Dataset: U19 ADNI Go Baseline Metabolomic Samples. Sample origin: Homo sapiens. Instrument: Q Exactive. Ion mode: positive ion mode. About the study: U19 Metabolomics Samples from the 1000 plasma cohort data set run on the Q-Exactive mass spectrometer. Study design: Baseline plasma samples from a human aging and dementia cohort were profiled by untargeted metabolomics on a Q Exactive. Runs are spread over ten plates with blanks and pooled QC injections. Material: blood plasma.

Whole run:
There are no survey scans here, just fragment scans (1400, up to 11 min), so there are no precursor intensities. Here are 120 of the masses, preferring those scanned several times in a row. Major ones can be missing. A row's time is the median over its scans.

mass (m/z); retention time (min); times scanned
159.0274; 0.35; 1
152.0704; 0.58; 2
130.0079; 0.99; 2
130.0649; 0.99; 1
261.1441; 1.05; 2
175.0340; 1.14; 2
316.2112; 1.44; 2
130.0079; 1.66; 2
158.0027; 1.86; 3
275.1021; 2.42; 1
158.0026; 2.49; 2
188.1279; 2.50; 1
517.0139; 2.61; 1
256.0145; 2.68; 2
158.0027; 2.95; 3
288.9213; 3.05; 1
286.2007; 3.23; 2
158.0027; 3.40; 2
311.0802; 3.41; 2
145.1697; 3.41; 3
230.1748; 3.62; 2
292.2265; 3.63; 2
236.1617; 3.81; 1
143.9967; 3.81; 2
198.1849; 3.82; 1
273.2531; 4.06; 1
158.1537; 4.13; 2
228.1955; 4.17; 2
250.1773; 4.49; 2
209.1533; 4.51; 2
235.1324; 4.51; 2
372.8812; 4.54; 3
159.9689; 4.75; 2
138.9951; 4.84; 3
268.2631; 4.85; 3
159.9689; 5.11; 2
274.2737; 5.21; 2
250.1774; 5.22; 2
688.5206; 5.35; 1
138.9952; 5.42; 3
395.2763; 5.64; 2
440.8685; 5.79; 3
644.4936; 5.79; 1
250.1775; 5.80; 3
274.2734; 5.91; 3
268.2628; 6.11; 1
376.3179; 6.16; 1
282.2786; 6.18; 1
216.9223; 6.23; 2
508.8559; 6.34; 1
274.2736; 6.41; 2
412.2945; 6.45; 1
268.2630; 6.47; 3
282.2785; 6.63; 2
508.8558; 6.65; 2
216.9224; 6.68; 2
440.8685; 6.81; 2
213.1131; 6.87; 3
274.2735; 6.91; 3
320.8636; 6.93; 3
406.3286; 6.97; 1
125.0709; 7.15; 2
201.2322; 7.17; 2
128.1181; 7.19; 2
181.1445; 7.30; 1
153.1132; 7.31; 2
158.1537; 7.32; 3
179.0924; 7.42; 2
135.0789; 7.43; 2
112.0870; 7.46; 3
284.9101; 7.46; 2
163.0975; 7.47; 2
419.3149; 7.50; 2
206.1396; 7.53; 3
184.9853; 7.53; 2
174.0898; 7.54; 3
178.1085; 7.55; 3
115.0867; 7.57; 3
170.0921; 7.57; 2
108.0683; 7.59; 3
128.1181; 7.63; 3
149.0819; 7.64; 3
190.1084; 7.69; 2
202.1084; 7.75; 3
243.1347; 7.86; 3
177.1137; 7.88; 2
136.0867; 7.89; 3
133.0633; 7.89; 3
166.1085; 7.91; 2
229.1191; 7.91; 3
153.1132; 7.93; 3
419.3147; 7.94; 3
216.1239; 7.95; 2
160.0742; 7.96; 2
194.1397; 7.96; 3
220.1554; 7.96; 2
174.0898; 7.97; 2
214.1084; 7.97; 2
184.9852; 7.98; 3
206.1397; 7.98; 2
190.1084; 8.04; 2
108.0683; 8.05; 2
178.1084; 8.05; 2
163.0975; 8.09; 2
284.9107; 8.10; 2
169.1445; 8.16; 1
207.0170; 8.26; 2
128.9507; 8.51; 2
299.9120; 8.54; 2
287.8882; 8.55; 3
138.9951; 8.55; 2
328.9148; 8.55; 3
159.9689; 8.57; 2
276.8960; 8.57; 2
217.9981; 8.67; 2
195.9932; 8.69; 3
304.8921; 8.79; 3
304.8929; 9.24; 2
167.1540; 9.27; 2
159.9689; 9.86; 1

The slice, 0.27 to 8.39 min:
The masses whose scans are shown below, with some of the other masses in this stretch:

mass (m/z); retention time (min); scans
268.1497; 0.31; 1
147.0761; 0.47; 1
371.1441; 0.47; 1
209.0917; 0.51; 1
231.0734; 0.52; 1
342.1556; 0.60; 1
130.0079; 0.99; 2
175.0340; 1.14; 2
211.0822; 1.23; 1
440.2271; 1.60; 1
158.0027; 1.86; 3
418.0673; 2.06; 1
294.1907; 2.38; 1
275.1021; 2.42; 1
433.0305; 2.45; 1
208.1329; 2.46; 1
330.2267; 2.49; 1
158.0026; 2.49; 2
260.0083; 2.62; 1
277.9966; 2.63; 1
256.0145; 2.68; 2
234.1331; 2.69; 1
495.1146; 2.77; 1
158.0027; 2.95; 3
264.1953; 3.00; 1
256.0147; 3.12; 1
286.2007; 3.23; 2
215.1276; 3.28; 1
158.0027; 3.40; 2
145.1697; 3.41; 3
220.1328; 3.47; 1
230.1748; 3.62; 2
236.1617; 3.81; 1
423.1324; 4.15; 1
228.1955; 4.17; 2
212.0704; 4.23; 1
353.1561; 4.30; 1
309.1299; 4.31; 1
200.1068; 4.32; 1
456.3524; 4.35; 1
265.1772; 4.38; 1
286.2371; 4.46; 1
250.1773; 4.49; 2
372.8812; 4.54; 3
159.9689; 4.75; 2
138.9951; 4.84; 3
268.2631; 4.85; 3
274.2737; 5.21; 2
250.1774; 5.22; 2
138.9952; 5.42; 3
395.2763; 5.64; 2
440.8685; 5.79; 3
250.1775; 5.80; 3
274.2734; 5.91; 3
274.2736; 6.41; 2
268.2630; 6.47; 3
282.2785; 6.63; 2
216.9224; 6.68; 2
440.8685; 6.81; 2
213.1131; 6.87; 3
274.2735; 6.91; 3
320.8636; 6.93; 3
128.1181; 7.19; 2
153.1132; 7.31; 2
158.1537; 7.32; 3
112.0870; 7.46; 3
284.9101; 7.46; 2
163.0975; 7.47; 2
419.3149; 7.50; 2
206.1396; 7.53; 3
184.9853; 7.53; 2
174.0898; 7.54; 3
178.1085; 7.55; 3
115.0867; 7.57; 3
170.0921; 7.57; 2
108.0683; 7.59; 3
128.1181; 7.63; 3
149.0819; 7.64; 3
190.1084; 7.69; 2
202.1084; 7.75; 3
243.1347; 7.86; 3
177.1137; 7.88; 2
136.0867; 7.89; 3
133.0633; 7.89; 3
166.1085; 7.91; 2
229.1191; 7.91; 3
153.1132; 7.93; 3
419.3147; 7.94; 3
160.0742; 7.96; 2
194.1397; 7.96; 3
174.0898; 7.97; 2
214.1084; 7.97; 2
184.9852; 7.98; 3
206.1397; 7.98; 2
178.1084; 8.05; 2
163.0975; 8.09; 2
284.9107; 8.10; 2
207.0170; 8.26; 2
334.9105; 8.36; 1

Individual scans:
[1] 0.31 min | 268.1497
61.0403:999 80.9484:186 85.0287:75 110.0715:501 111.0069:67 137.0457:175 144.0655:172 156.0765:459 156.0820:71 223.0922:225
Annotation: Precursor loses C2H7N to 223.0922. Low-mass fragments fit 137.0457 C5H5N4O+, 110.0715 C5H8N3+. Commonly read as 110.0715 (histidine immonium), though other structures fit.

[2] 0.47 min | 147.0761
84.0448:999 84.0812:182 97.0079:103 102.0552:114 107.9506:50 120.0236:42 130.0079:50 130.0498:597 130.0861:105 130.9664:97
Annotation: Likely Glutamine, NC(=O)CCC(N)C(=O)O (C5H10N2O3, [M+H]+). Class: Carboxylic acids and derivatives. A better scan would help confirm this.
Candidates for C5H10N2O3 [M+H]+, with the chance of each: 0.89 Glutamine, NC(=O)CCC(N)C(=O)O; 0.11 not listed
Peak formulas, by exact mass: 130.0498 = C5H8NO3+ (loss of NH3); 102.0552 = C4H8NO2+ (loss of CH3NO); 84.0448 = C4H6NO+ (loss of CH5NO2)

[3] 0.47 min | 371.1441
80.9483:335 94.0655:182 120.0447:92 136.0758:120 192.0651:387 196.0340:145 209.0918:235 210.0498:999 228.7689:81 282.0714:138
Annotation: The ion is C16H23N2O8+. A better scan would help confirm this.

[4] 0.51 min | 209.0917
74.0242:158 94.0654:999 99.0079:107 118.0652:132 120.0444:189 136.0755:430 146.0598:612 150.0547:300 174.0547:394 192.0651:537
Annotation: Kynurenine, C10H12N2O3, [M+H]+, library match (level 2). SMILES Nc1ccccc1C(=O)CC(N)C(=O)O. (Organic oxygen compounds / Organooxygen compounds).
Peak formulas, by exact mass: 192.0651 = C10H10NO3+ (loss of NH3); 174.0547 = C10H8NO2+ (loss of H2O + NH3); 150.0547 = C8H8NO2+ (loss of C2H5NO); 146.0598 = C9H8NO+ (loss of CH5NO2); 136.0755 = C8H10NO+ (*CC(=O)c1ccccc1N); 120.0444 = C7H6NO+ (*C(=O)c1ccccc1N); 118.0652 = C8H8N+ (loss of C2H5NO3); 99.0079 = C4H3O3+; 94.0654 = C6H8N+ (*c1ccccc1N); 74.0242 = C2H4NO2+

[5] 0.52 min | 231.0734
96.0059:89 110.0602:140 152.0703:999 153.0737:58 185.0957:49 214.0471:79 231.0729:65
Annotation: Appears at about the same time as scan 4, and together they fit one molecule, C10H12N2O3, as [M+H]+ there and [M+Na]+ here. Likely Kynurenine, Nc1ccccc1C(=O)CC(N)C(=O)O (C10H12N2O3, [M+Na]+). Class: Organooxygen compounds.
Candidates for C10H12N2O3 [M+Na]+, with the chance of each: 0.87 Kynurenine, Nc1ccccc1C(=O)CC(N)C(=O)O; 0.13 not listed
Peak formulas, by exact mass: 231.0729 = precursor; 214.0471 = C10H9NNaO3+ (loss of NH3); 152.0703 = C8H10NO2+ (loss of C2H2NNaO); 110.0602 = C6H8NO+; 96.0059 = C2H3NNaO2+

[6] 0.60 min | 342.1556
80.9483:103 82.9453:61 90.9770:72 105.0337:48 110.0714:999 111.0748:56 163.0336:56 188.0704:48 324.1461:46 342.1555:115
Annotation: The ion is C17H20N5O3+. Class: Carboxylic acids and derivatives. A better scan would help confirm this.
Peak formulas, by exact mass: 342.1555 = precursor; 324.1461 = C17H18N5O2+ (loss of H2O); 188.0704 = C11H10NO2+; 110.0714 = C5H8N3+; 105.0337 = C7H5O+

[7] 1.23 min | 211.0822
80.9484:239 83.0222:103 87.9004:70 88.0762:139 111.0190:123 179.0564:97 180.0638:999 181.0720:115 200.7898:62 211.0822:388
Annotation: C8H11N4O3+; most likely C8H10N4O3 as [M+H]+. No structure assigned.
Candidates for C8H10N4O3 [M+H]+, with the chance of each: 0.15 COn1c(=O)c2c(ncn2C)n(C)c1=O (in silico); 0.07 1-methoxy-3,8-dimethyl-7H-purine-2,6-dione, COn1c(=O)c2[nH]c(C)nc2n(C)c1=O; 0.05 6-methoxy-1,4-dimethylpyrazolo[4,5-d]pyrimidine-5,7-dione, COn1c(=O)c2c(cnn2C)n(C)c1=O; 0.73 not listed
Peak formulas, by exact mass: 211.0822 = precursor; 181.0720 = C7H9N4O2+ (loss of CH2O); 180.0638 = C7H8N4O2+•; 179.0564 = C7H7N4O2+ (loss of CH4O); 111.0190 = C4H3N2O2+

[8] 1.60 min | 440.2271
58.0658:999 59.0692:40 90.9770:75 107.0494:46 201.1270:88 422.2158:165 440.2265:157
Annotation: [M+H]+ of C22H33NO8; a weak lead is CN(C)CC(c1ccc(OC2OC(C(=O)O)C(O)C(O)C2O)cc1)C1(O)CCCCC1 or something close to it. Class: Organooxygen compounds.
Peak formulas, by exact mass: 440.2265 = precursor; 201.1270 = C14H17O+; 107.0494 = C7H7O+; 58.0658 = C3H8N+

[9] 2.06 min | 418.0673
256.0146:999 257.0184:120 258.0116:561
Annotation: Candidate ion formulas, none certain: C16H15F3N3O5S+ 0.29. Precursor loses C6H10O5 to 256.0146.

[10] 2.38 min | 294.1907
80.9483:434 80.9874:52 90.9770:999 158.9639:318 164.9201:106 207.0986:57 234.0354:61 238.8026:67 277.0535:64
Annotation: Reads as inorganic or metal-containing ion.

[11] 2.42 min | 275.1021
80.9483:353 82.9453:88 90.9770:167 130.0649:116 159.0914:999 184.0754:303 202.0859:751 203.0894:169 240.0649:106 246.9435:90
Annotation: Precursor loses H2O + NH3 to 240.0649. Low-mass fragments fit 159.0914 C10H11N2+, 130.0649 C9H8N+. Commonly read as 159.0914 (tryptophan immonium), though other structures fit.

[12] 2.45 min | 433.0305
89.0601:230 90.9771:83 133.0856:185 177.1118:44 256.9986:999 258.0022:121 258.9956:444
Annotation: Precursor loses C6H8O6 to 256.9986. Low-mass fragments fit 133.0856 C6H13O3+, 89.0601 C4H9O2+. Commonly read as 133.0856 (polyethylene glycol unit), 89.0601 (polyethylene glycol unit), though other structures fit.

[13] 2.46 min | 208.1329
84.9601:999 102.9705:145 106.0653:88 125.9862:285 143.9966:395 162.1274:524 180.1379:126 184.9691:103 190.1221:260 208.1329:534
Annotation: Best ion formula, uncertain: C12H18NO2+. This spectrum alone may not be enough to confirm it. Much of the strong signal is not assigned to this ion.

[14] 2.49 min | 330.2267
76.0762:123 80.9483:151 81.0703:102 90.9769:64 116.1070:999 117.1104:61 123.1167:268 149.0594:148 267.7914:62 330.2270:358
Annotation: C17H32NO5+; most likely C17H31NO5 as [M+H]+. No structure assigned. Class: Fatty Acyls. A better scan would help confirm this.
Candidates for C17H31NO5 [M+H]+, with the chance of each: 0.08 COCCN1C(C)(C)CC(OC(=O)CCCC(=O)O)CC1(C)C (in silico); 0.06 COCCN1C(C)(C)CC(OC(=O)CCC(=O)OC)CC1(C)C (in silico); 0.86 not listed
Peak formulas, by exact mass: 330.2270 = precursor; 149.0594 = C9H9O2+; 123.1167 = C9H15+; 116.1070 = C6H14NO+; 81.0703 = C6H9+; 76.0762 = C3H10NO+

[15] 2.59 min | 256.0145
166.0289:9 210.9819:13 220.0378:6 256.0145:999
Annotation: Likely lamotrigine, Nc1nnc(-c2cccc(Cl)c2Cl)c(N)n1 (C9H7Cl2N5, [M+H]+). Class: Benzene and substituted derivatives.
Candidates for C9H7Cl2N5 [M+H]+, with the chance of each: 0.83 lamotrigine, Nc1nnc(-c2cccc(Cl)c2Cl)c(N)n1; 0.08 6-(2,4-dichlorophenyl)-1,2,4-triazine-3,5-diamine, Nc1nnc(-c2ccc(Cl)cc2Cl)c(N)n1; 0.05 6-(2,6-dichlorophenyl)-1,2,4-triazine-3,5-diamine, Nc1nnc(-c2c(Cl)cccc2Cl)c(N)n1; 0.04 not listed
Peak formulas, by exact mass: 256.0145 = precursor; 220.0378 = C9H7ClN5+ (loss of HCl); 166.0289 = C8H7ClN2+•

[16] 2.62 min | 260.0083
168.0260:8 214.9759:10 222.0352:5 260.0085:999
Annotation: Reads as inorganic or metal-containing ion. A better scan would help confirm this.

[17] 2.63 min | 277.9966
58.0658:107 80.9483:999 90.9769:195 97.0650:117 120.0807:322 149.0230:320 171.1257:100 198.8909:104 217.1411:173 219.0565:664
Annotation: Appears at about the same time as scan 15, and together they fit one molecule, C9H7Cl2N5, as [M+H]+ there and [M+Na]+ here. That would make the ion C9H7Cl2N5Na+.

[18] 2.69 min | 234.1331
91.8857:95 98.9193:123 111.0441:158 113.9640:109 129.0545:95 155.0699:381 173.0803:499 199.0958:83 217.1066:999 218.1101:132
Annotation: Likely Lactone G (AA-DEG), O=C1CCCCC(=O)OCCOCCO1 (C10H16O5, [M+NH4]+).
Candidates for C10H16O5 [M+NH4]+, with the chance of each: 0.82 Lactone G (AA-DEG), O=C1CCCCC(=O)OCCOCCO1; 0.18 not listed
Peak formulas, by exact mass: 217.1066 = C10H17O5+ (loss of NH3); 199.0958 = C10H15O4+ (loss of H2O + NH3); 173.0803 = C8H13O4+ (loss of C2H7NO); 155.0699 = C8H11O3+; 129.0545 = C6H9O3+; 111.0441 = C6H7O2+

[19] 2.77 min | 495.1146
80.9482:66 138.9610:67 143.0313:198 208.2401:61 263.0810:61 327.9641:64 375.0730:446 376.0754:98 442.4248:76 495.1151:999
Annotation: The ion is C18H24N4NaO9S+. Another ion of the same compound would help confirm this.

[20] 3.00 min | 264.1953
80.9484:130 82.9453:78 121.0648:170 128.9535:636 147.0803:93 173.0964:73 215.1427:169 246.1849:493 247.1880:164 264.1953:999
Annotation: Tentatively N-Desmethylvenlafaxine, CNCC(c1ccc(OC)cc1)C1(O)CCCCC1 (C16H25NO2, [M+H]+).

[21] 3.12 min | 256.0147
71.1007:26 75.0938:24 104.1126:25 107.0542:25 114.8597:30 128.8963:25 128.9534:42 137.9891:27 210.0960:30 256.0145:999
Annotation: Best ion formula, uncertain: C9H8Cl2N5+.

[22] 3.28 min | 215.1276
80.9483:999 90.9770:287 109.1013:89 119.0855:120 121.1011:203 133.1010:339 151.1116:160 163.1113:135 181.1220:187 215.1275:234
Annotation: Best ion formula, uncertain: C11H19O4+.

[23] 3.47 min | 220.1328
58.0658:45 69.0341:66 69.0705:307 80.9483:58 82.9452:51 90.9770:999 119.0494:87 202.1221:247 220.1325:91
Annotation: The ion is C13H18NO2+. A better scan would help confirm this. Much of the strong signal is not assigned to this ion.

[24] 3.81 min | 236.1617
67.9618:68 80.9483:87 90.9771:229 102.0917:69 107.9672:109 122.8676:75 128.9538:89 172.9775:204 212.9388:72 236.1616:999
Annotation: Reads as inorganic or metal-containing ion. A better scan would help confirm this.

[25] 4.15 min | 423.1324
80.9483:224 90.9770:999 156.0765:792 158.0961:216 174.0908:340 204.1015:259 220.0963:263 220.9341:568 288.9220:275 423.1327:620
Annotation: Low-mass fragments fit 174.0908 C11H12NO+, 158.0961 C11H12N+, 156.0765 C6H10N3O2+.

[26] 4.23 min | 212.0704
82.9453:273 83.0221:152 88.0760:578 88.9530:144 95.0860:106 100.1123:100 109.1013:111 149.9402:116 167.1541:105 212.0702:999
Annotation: Low-mass fragments fit 100.1123 C6H14N+, 88.0760 C4H10NO+.

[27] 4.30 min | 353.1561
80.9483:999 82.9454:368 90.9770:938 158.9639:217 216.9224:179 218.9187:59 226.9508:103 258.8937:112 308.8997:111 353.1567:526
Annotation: Best ion formula, uncertain: C16H26NaO7+. Another ion of the same compound would help confirm this. Much of the strong signal is not assigned to this ion.

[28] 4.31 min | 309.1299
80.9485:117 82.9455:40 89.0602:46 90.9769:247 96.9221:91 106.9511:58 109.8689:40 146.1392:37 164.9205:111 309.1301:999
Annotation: Best ion formula, uncertain: C14H22NaO6+. Another ion of the same compound would help confirm this.

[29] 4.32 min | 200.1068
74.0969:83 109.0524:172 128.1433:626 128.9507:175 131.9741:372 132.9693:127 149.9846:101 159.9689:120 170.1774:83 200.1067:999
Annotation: Best ion formula, uncertain: C13H14NO+. Another ion of the same compound would help confirm this. Much of the strong signal is not assigned to this ion.

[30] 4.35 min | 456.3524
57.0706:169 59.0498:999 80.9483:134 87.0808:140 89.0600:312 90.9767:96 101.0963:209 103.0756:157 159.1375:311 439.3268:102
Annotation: C22H50NO8+; most likely C22H46O8 as [M+NH4]+. No structure assigned. Class: Organooxygen compounds.
Peak formulas, by exact mass: 439.3268 = C22H47O8+ (loss of NH3); 159.1375 = C9H19O2+; 103.0756 = C5H11O2+; 101.0963 = C6H13O+; 89.0600 = C4H9O2+; 87.0808 = C5H11O+; 59.0498 = C3H7O+; 57.0706 = C4H9+

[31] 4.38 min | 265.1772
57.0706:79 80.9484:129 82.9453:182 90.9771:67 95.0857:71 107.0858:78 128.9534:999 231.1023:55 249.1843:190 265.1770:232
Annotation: Low-mass fragments fit 95.0857 C7H11+.

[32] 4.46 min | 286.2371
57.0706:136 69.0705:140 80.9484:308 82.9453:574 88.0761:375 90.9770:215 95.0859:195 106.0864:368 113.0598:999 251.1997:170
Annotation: C16H32NO3+; most likely C16H31NO3 as [M+H]+. No structure assigned.
Peak formulas, by exact mass: 251.1997 = C16H27O2+ (loss of H2O + NH3); 113.0598 = C6H9O2+; 106.0864 = C4H12NO2+; 95.0859 = C7H11+; 88.0761 = C4H10NO+; 69.0705 = C5H9+; 57.0706 = C4H9+

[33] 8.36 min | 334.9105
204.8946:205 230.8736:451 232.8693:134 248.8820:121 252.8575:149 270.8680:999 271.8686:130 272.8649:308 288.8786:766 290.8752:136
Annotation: Reads as inorganic or metal-containing ion.

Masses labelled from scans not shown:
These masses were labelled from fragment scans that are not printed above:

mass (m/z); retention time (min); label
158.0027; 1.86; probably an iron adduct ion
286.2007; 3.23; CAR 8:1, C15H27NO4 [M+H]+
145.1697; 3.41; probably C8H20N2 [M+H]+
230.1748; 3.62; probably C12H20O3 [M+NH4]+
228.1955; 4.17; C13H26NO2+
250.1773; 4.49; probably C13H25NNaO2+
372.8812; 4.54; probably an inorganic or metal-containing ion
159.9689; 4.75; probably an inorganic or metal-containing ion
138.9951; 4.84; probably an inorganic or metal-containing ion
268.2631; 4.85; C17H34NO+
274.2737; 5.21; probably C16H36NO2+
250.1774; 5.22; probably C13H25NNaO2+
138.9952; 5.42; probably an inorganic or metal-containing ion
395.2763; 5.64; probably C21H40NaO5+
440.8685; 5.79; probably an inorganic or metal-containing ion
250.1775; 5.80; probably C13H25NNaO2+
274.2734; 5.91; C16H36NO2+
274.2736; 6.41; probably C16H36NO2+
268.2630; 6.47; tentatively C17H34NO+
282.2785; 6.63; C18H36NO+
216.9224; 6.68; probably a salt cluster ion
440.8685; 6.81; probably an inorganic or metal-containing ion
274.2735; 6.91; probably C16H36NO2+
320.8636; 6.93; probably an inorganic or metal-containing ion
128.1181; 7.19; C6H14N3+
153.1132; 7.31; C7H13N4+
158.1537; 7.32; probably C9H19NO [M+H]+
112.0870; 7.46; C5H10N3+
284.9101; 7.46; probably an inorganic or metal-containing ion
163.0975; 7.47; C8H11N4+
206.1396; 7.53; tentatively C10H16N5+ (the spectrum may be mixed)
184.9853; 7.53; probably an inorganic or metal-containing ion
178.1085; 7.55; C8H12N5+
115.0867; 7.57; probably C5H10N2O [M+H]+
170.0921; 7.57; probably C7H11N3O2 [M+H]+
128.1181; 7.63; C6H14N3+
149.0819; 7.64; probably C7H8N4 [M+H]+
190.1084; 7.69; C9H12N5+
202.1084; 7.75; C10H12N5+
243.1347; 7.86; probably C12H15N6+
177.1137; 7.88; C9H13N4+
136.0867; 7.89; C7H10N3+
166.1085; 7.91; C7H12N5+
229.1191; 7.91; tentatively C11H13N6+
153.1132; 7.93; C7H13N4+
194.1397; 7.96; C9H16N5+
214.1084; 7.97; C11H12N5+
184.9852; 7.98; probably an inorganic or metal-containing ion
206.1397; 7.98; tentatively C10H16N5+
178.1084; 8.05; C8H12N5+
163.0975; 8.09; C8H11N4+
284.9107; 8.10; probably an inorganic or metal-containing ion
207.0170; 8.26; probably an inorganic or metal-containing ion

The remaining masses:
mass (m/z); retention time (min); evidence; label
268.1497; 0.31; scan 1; no label
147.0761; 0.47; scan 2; likely Glutamine, C5H10N2O3 [M+H]+
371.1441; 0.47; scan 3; probably C16H23N2O8+
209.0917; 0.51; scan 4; putatively Kynurenine, C10H12N2O3 [M+H]+
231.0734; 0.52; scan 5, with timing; probably [M+Na]+ of the molecule that gives 209.0917 (putatively Kynurenine)
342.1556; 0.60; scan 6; probably C17H20N5O3+
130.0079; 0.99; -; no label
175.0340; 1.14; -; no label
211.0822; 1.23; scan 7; probably C8H10N4O3 [M+H]+
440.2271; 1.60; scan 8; tentatively CN(C)CC(c1ccc(OC2OC(C(=O)O)C(O)C(O)C2O)cc1)C1(O)CCCCC1 or an isomer, C22H33NO8 [M+H]+
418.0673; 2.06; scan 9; no label
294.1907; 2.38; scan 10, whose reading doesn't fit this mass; no label
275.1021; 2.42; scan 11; no label
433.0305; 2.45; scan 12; no label
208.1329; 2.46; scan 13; tentatively C12H18NO2+ (the spectrum may be mixed)
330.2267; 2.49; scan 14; probably C17H31NO5 [M+H]+
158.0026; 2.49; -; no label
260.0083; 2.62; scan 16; probably an inorganic or metal-containing ion
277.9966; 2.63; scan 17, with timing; probably [M+Na]+ of the molecule that gives 256.0145 (likely lamotrigine)
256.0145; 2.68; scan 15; likely lamotrigine, C9H7Cl2N5 [M+H]+
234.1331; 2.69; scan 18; likely Lactone G (AA-DEG), C10H16O5 [M+NH4]+, usually a lab contaminant
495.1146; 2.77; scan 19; probably C18H24N4NaO9S+
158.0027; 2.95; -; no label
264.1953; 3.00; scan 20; tentatively N-Desmethylvenlafaxine, C16H25NO2 [M+H]+
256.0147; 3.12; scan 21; tentatively C9H8Cl2N5+
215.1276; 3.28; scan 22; tentatively C11H19O4+
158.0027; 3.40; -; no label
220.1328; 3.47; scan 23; probably C13H18NO2+ (the spectrum may be mixed)
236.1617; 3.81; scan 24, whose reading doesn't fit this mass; no label
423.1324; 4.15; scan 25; no label
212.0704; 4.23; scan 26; no label
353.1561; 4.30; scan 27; tentatively C16H26NaO7+ (the spectrum may be mixed)
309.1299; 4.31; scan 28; tentatively C14H22NaO6+
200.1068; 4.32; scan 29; tentatively C13H14NO+ (the spectrum may be mixed)
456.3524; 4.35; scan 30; probably C22H46O8 [M+NH4]+
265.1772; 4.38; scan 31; no label
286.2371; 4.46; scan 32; probably C16H31NO3 [M+H]+
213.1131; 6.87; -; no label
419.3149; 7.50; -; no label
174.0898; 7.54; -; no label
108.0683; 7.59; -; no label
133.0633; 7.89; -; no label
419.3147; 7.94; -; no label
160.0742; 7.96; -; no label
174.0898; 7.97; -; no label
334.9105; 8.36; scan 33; probably an inorganic or metal-containing ion

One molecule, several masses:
- At 0.51 min, 2 masses probably come from one molecule, putatively Kynurenine (C10H12N2O3): 209.0917 [M+H]+ and 231.0734 [M+Na]+.
- At 2.68 min, 2 masses probably come from one molecule, likely lamotrigine (C9H7Cl2N5): 256.0145 [M+H]+ and 277.9966 [M+Na]+.